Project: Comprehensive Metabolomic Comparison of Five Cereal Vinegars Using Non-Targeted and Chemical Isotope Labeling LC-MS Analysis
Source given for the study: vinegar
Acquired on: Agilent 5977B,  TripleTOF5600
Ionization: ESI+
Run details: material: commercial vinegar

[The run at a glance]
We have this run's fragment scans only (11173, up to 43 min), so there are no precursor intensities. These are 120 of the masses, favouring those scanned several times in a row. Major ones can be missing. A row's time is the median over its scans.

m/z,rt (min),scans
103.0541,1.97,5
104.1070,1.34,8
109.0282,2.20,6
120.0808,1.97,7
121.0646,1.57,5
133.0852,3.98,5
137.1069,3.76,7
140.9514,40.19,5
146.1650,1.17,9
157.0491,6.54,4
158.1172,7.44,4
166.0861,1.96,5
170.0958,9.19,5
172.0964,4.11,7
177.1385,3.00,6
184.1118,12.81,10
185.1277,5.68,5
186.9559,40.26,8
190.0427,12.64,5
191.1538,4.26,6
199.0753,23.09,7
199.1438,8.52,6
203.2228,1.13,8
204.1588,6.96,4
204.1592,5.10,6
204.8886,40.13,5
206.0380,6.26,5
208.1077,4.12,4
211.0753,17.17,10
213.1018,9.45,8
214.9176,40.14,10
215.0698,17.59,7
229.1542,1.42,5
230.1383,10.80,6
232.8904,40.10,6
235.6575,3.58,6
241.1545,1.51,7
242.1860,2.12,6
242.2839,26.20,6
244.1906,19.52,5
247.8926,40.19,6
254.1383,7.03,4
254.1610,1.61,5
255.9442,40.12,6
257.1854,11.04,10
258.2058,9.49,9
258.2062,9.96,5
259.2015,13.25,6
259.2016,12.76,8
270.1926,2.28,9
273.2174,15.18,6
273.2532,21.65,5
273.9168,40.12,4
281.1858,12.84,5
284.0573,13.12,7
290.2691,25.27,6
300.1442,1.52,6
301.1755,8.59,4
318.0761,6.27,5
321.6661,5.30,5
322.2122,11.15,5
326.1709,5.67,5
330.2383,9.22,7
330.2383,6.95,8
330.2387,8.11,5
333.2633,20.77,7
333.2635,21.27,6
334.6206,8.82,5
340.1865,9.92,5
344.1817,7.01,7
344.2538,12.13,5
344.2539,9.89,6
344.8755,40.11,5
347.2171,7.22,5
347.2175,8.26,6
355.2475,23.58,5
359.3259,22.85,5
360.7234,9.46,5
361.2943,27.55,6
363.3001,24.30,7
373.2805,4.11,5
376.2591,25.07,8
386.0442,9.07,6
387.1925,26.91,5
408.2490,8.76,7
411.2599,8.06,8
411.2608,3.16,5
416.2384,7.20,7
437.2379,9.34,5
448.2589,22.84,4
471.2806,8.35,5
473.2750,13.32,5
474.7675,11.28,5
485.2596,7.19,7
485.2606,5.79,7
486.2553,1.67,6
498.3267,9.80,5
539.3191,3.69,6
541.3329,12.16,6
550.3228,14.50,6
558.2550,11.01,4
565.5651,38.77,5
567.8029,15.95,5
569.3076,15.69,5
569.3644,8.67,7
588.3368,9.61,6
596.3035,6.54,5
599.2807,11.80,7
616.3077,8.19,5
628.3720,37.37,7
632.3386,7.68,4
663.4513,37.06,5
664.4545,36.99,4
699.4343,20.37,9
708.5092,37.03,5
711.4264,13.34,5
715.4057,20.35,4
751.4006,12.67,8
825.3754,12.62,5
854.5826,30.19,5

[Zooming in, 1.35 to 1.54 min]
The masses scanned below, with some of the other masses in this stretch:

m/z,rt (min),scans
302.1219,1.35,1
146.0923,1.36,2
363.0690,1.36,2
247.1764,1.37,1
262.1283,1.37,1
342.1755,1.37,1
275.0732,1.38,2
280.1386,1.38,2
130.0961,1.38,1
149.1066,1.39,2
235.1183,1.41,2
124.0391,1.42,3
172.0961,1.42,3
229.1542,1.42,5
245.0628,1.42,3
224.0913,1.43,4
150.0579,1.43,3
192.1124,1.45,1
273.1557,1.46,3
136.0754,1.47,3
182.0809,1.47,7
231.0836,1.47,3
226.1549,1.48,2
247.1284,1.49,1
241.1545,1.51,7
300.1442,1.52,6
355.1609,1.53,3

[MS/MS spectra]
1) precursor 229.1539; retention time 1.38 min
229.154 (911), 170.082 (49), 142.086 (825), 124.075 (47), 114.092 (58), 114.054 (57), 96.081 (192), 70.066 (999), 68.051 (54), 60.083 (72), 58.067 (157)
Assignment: Best ion formula, uncertain: C11H21N2O3+. This spectrum alone may not be enough to confirm it.

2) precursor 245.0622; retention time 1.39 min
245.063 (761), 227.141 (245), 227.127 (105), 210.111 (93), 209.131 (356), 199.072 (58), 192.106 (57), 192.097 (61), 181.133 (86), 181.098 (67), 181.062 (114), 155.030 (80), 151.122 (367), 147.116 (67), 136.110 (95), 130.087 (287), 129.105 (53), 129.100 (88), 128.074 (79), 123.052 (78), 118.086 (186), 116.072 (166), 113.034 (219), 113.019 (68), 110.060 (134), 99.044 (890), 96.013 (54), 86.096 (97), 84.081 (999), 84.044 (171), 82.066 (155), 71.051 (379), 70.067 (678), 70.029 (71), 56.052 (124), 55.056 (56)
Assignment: Fragments with one fitting formula: 116.072 C5H10NO2+, 113.034 C4H5N2O2+.

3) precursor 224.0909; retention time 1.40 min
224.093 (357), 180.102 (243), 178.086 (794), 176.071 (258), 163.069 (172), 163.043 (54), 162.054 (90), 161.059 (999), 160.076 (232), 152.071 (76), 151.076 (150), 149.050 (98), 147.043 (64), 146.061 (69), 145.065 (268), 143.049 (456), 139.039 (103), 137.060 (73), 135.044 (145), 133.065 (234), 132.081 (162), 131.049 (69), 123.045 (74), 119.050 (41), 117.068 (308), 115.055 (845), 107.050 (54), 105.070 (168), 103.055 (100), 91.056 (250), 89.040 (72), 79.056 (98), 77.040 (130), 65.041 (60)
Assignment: C11H14NO4+; most likely C11H13NO4 as [M+H]+. No structure assigned. Confidence 0.96.
Possible structures for C11H13NO4 [M+H]+ (probability): 33% CC1(C(=O)O)NCCc2cc(O)c(O)cc21 | 17% CC1NC(C(=O)O)Cc2cc(O)c(O)cc21 | 50% not listed
Assigned peaks: 224.093 precursor | 180.102 C10H14NO2+ (CO2 lost) | 178.086 C10H12NO2+ (CH2O2 lost) | 176.071 C10H10NO2+ (CH4O2 lost) | 161.059 C10H9O2+ (CH5NO2 lost) | 160.076 C10H10NO+ (CH2O2 + H2O lost) | 152.071 C8H10NO2+ (C3H4O2 lost) | 151.076 C9H11O2+ (C2H3NO2 lost) | 147.043 C9H7O2+ (C2H7NO2 lost) | 146.061 C9H8NO+ (C2H6O3 lost) | 145.065 C10H9O+ (CH5NO3 lost) | 143.049 C10H7O+ | 139.039 C7H7O3+ (C4H7NO lost) | 137.060 C8H9O2+ (C3H5NO2 lost) | 135.044 C8H7O2+ (C3H7NO2 lost) | 133.065 C9H9O+ (C2H5NO3 lost) | 132.081 C9H10N+ (C2H4O4 lost) | 131.049 C9H7O+ (C2H7NO3 lost) | 123.045 C7H7O2+ (C4H7NO2 lost) | 119.050 C8H7O+ (C3H7NO3 lost) | 115.055 C9H7+ (C2H7NO4 lost) | 107.050 C7H7O+ (C4H7NO3 lost) | 105.070 C8H9+ (C3H5NO4 lost) | 103.055 C8H7+ (C3H7NO4 lost) | 89.040 C7H5+ (C4H9NO4 lost)

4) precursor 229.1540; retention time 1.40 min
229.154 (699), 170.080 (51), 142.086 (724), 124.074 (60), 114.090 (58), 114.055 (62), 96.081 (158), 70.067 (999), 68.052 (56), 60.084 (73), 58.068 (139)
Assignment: Best ion formula, uncertain: C11H21N2O3+. This spectrum alone may not be enough to confirm it.

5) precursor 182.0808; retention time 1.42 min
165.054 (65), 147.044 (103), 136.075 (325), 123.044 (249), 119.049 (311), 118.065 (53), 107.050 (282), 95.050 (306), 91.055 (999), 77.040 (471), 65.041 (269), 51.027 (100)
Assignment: Putatively Tyrosine (C9H11NO3, [M+H]+): NC(Cc1ccc(O)cc1)C(=O)O. Class: Organic acids and derivatives > Carboxylic acids and derivatives.
Assigned peaks: 165.054 C9H9O3+ (NH3 lost) | 147.044 C9H7O2+ (H2O + NH3 lost) | 136.075 C8H10NO+ tyrosine immonium | 123.044 C7H7O2+ (C2H5NO lost) | 119.049 C8H7O+ (CH5NO2 lost) | 118.065 C8H8N+ (CH2O2 + H2O lost) | 107.050 C7H7O+ hydroxybenzyl | 95.050 C6H7O+ from *c1ccc(O)cc1 | 91.055 C7H7+ benzyl/tropylium

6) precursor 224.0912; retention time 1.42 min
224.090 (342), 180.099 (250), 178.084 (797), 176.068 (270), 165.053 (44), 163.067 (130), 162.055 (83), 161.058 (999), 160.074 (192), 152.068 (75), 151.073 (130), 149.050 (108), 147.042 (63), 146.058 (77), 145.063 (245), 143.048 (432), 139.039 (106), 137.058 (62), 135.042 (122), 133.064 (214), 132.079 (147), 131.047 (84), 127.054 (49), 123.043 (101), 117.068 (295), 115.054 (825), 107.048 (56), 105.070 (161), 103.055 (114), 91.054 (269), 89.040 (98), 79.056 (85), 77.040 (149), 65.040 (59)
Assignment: Best ion formula, uncertain: C11H14NO4+. This spectrum alone may not be enough to confirm it.

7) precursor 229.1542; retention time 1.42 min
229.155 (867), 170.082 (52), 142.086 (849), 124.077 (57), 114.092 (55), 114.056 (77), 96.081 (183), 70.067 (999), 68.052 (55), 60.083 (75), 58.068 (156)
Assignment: The ion is C11H21N2O3+.

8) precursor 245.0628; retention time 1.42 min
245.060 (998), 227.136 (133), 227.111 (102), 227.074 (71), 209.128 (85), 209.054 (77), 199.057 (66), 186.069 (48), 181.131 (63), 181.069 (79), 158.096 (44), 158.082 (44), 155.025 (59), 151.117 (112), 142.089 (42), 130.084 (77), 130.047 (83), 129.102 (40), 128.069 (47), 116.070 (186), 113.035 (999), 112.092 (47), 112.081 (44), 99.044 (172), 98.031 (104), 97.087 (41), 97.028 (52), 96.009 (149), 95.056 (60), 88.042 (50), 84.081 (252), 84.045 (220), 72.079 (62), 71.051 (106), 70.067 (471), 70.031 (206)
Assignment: Unknown.

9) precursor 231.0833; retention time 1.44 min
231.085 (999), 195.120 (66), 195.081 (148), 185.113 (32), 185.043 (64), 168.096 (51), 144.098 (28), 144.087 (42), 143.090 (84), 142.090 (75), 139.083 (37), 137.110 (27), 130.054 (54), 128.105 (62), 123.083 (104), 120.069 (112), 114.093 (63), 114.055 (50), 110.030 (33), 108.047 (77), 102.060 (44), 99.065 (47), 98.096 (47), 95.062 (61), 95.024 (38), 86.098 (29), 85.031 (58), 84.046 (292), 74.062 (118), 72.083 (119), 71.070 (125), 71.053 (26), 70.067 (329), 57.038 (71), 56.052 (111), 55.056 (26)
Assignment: Best ion formula, uncertain: C8H16NaO6+. This spectrum alone may not be enough to confirm it.

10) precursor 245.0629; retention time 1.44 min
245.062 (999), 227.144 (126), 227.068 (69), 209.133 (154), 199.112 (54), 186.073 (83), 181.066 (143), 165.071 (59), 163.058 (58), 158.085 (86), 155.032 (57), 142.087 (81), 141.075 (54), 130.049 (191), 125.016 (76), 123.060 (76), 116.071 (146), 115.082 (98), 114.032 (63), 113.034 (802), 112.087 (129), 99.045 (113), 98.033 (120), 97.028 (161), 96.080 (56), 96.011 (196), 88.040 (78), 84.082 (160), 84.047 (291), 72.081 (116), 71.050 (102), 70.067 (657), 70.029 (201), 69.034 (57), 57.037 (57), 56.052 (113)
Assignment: Fragments with one fitting formula: 113.034 C4H5N2O2+, 99.045 C5H7O2+, 70.029 C3H4NO+.

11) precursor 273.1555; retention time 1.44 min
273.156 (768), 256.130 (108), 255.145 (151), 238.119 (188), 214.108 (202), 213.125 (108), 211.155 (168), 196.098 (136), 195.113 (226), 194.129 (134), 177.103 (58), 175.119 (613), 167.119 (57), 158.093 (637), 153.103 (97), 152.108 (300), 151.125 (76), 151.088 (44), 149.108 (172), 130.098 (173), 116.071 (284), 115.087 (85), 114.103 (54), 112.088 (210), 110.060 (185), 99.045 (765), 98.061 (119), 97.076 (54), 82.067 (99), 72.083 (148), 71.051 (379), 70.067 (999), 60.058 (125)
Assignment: C11H21N4O4+; most likely C11H20N4O4 as [M+H]+. No structure assigned. Confidence 0.97. Class: Carboxylic acids and derivatives.
Possible structures for C11H20N4O4 [M+H]+ (probability): 12% CC(=O)CCC(=O)NC(CCCNC(=N)N)C(=O)O (in silico) | 88% not listed
Assigned peaks: 273.156 precursor | 256.130 C11H18N3O4+ (NH3 lost) | 255.145 C11H19N4O3+ (H2O lost) | 238.119 C11H16N3O3+ (H2O + NH3 lost) | 214.108 C10H16NO4+ (CH5N3 lost) | 213.125 C10H17N2O3+ (CH4N2O lost) | 211.155 C10H19N4O+ (CH2O3 lost) | 196.098 C10H14NO3+ (CH7N3O lost) | 195.113 C10H15N2O2+ (CH6N2O2 lost) | 194.129 C10H16N3O+ (CH5NO3 lost) | 177.103 C10H13N2O+ | 175.119 C6H15N4O2+ (C5H6O2 lost) | 167.119 C9H15N2O+ (C2H6N2O3 lost) | 158.093 C6H12N3O2+ (C5H9NO2 lost) | 153.103 C8H13N2O+ (C3H8N2O3 lost) | 152.108 C9H14NO+ (C2H7N3O3 lost) | 149.108 C9H13N2+ (C2H8N2O4 lost) | 130.098 C5H12N3O+ (C6H9NO3 lost) | 116.071 C5H10NO2+ (C6H11N3O2 lost) | 115.087 C5H11N2O+ (C6H10N2O3 lost) | 114.103 C5H12N3+ (C6H9NO4 lost) | 112.088 C5H10N3+ (C6H11NO4 lost) | 110.060 C6H8NO+ (C5H13N3O3 lost) | 99.045 C5H7O2+ (C6H14N4O2 lost) | 98.061 C5H8NO+ (C6H13N3O3 lost) | 97.076 C5H9N2+ (C6H12N2O4 lost)

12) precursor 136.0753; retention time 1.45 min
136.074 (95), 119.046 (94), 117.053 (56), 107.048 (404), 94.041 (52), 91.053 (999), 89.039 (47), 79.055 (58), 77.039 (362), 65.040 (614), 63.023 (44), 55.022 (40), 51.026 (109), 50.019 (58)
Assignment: The ion is C8H10NO+. May be an in-source fragment.

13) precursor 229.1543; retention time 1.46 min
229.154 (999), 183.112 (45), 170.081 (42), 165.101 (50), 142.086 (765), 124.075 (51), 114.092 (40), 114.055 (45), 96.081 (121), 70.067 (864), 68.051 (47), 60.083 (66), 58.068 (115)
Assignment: The ion is C11H21N2O3+.

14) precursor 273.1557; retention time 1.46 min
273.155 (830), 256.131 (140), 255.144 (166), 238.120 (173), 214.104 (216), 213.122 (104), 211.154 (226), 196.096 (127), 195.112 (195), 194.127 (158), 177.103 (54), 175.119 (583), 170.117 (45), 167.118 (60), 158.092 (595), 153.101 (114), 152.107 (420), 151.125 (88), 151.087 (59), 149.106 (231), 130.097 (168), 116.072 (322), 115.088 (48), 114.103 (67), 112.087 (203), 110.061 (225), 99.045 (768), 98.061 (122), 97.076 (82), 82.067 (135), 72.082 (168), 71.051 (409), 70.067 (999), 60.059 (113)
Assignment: C11H21N4O4+; most likely C11H20N4O4 as [M+H]+. No structure assigned. Confidence 0.96. Class: Carboxylic acids and derivatives.
Possible structures for C11H20N4O4 [M+H]+ (probability): 12% CC(=O)CCC(=O)NC(CCCNC(=N)N)C(=O)O (in silico) | 88% not listed
Assigned peaks: 273.155 precursor | 256.131 C11H18N3O4+ (NH3 lost) | 255.144 C11H19N4O3+ (H2O lost) | 238.120 C11H16N3O3+ (H2O + NH3 lost) | 196.096 C10H14NO3+ (CH7N3O lost) | 195.112 C10H15N2O2+ (CH6N2O2 lost) | 177.103 C10H13N2O+ | 175.119 C6H15N4O2+ (C5H6O2 lost) | 170.117 C9H16NO2+ (C2H5N3O2 lost) | 167.118 C9H15N2O+ (C2H6N2O3 lost) | 158.092 C6H12N3O2+ (C5H9NO2 lost) | 152.107 C9H14NO+ (C2H7N3O3 lost) | 151.087 C8H11N2O+ (C3H10N2O3 lost) | 130.097 C5H12N3O+ (C6H9NO3 lost) | 116.072 C5H10NO2+ (C6H11N3O2 lost) | 114.103 C5H12N3+ (C6H9NO4 lost) | 112.087 C5H10N3+ (C6H11NO4 lost) | 110.061 C6H8NO+ (C5H13N3O3 lost) | 99.045 C5H7O2+ (C6H14N4O2 lost) | 98.061 C5H8NO+ (C6H13N3O3 lost) | 97.076 C5H9N2+ (C6H12N2O4 lost)

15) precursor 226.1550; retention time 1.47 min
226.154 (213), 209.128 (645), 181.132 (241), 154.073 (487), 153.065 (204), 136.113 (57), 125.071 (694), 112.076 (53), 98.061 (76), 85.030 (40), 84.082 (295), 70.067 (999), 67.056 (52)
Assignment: C11H20N3O2+; most likely C11H19N3O2 as [M+H]+. No structure assigned. Confidence 0.82. Class: Carboxylic acids and derivatives.
Assigned peaks: 226.154 precursor | 209.128 C11H17N2O2+ (NH3 lost) | 154.073 C7H10N2O2+• | 153.065 C7H9N2O2+ (C4H11N lost) | 136.113 C9H14N+ (C2H6N2O2 lost) | 125.071 C6H9N2O+ (C5H11NO lost) | 112.076 C6H10NO+ (C5H10N2O lost) | 98.061 C5H8NO+ (C6H12N2O lost)

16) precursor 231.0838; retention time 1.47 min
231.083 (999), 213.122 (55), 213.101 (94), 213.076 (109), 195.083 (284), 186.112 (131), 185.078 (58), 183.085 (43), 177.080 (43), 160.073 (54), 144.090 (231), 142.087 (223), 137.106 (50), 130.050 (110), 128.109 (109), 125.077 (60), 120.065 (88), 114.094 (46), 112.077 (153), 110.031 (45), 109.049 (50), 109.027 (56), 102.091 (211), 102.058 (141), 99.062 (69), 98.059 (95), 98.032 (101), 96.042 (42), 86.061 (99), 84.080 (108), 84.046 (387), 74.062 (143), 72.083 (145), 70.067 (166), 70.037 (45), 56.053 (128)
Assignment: Precursor loses CH2O2 to 185.078. Fragments with one fitting formula: 120.065 C4H10NO3+, 109.049 C3H9O4+, 84.080 C5H10N+. Possible markers: 84.080 (lysine or pipecolate immonium).

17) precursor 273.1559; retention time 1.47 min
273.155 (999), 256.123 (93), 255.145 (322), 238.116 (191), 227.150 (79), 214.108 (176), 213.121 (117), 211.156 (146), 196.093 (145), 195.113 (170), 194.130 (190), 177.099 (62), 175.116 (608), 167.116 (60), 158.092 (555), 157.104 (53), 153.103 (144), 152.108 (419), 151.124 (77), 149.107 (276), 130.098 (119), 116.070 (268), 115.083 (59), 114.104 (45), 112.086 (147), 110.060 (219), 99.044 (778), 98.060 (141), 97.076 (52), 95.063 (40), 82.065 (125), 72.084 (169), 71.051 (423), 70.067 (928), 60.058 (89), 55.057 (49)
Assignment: C11H21N4O4+; most likely C11H20N4O4 as [M+H]+. No structure assigned. Confidence 0.97. Class: Carboxylic acids and derivatives.
Possible structures for C11H20N4O4 [M+H]+ (probability): 12% CC(=O)CCC(=O)NC(CCCNC(=N)N)C(=O)O (in silico) | 88% not listed
Assigned peaks: 273.155 precursor | 255.145 C11H19N4O3+ (H2O lost) | 227.150 C10H19N4O2+ (CH2O2 lost) | 214.108 C10H16NO4+ (CH5N3 lost) | 211.156 C10H19N4O+ (CH2O3 lost) | 195.113 C10H15N2O2+ (CH6N2O2 lost) | 194.130 C10H16N3O+ (CH5NO3 lost) | 177.099 C5H13N4O3+ (C6H8O lost) | 158.092 C6H12N3O2+ (C5H9NO2 lost) | 153.103 C8H13N2O+ (C3H8N2O3 lost) | 152.108 C9H14NO+ (C2H7N3O3 lost) | 151.124 C9H15N2+ (C2H6N2O4 lost) | 149.107 C9H13N2+ (C2H8N2O4 lost) | 130.098 C5H12N3O+ (C6H9NO3 lost) | 110.060 C6H8NO+ (C5H13N3O3 lost) | 99.044 C5H7O2+ (C6H14N4O2 lost) | 98.060 C5H8NO+ (C6H13N3O3 lost) | 97.076 C5H9N2+ (C6H12N2O4 lost) | 82.065 C5H8N+ (C6H13N3O4 lost)

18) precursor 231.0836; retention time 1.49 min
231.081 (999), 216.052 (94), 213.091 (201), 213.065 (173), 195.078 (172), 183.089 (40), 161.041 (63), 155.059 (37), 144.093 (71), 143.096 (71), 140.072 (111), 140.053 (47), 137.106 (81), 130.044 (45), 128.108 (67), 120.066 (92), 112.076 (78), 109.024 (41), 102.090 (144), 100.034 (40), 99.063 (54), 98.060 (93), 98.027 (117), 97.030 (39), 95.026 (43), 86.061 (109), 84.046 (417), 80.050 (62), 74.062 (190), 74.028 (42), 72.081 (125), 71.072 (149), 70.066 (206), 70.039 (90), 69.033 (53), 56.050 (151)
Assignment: Fragments with one fitting formula: 120.066 C4H10NO3+, 72.081 C4H10N+.

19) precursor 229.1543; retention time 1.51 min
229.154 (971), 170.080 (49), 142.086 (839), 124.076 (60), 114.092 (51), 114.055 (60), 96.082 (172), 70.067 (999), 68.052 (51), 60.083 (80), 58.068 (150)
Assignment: The ion is C11H21N2O3+.

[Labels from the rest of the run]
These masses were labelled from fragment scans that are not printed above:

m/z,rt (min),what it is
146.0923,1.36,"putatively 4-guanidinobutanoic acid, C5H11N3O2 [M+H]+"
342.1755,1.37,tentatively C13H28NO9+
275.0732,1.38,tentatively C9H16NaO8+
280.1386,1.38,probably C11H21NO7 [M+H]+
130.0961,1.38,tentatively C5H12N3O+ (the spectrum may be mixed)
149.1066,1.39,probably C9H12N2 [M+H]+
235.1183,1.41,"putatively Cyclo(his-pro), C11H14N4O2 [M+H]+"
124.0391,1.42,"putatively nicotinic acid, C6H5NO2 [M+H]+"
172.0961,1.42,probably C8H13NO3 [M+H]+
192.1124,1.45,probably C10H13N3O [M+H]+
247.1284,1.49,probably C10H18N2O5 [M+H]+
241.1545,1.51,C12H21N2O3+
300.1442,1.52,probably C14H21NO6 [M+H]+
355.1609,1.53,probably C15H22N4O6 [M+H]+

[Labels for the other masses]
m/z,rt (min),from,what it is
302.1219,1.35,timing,probably [M+Na]+ of the molecule that gives 280.1386 (C11H21NO7)
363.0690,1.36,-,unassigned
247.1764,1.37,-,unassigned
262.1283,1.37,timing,probably [M+H-H2O]+ of the molecule that gives 280.1386 (C11H21NO7)
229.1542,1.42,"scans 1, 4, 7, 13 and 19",tentatively C11H21N2O3+
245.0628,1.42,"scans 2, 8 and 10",unassigned
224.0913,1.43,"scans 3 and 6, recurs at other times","probably C11H13NO4 [M+H]+ (perhaps background, or a peak's tail)"
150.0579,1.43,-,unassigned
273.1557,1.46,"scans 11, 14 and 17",probably C11H20N4O4 [M+H]+
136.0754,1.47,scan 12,probably C8H10NO+
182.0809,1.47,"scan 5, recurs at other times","putatively Tyrosine, C9H11NO3 [M+H]+ (perhaps background, or a peak's tail)"
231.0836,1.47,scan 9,tentatively C8H16NaO6+
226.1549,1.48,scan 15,probably C11H19N3O2 [M+H]+

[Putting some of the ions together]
- At 1.38 min, 3 masses probably come from one molecule, C11H21NO7: 280.1386 [M+H]+, 302.1219 [M+Na]+ and 262.1283 [M+H-H2O]+.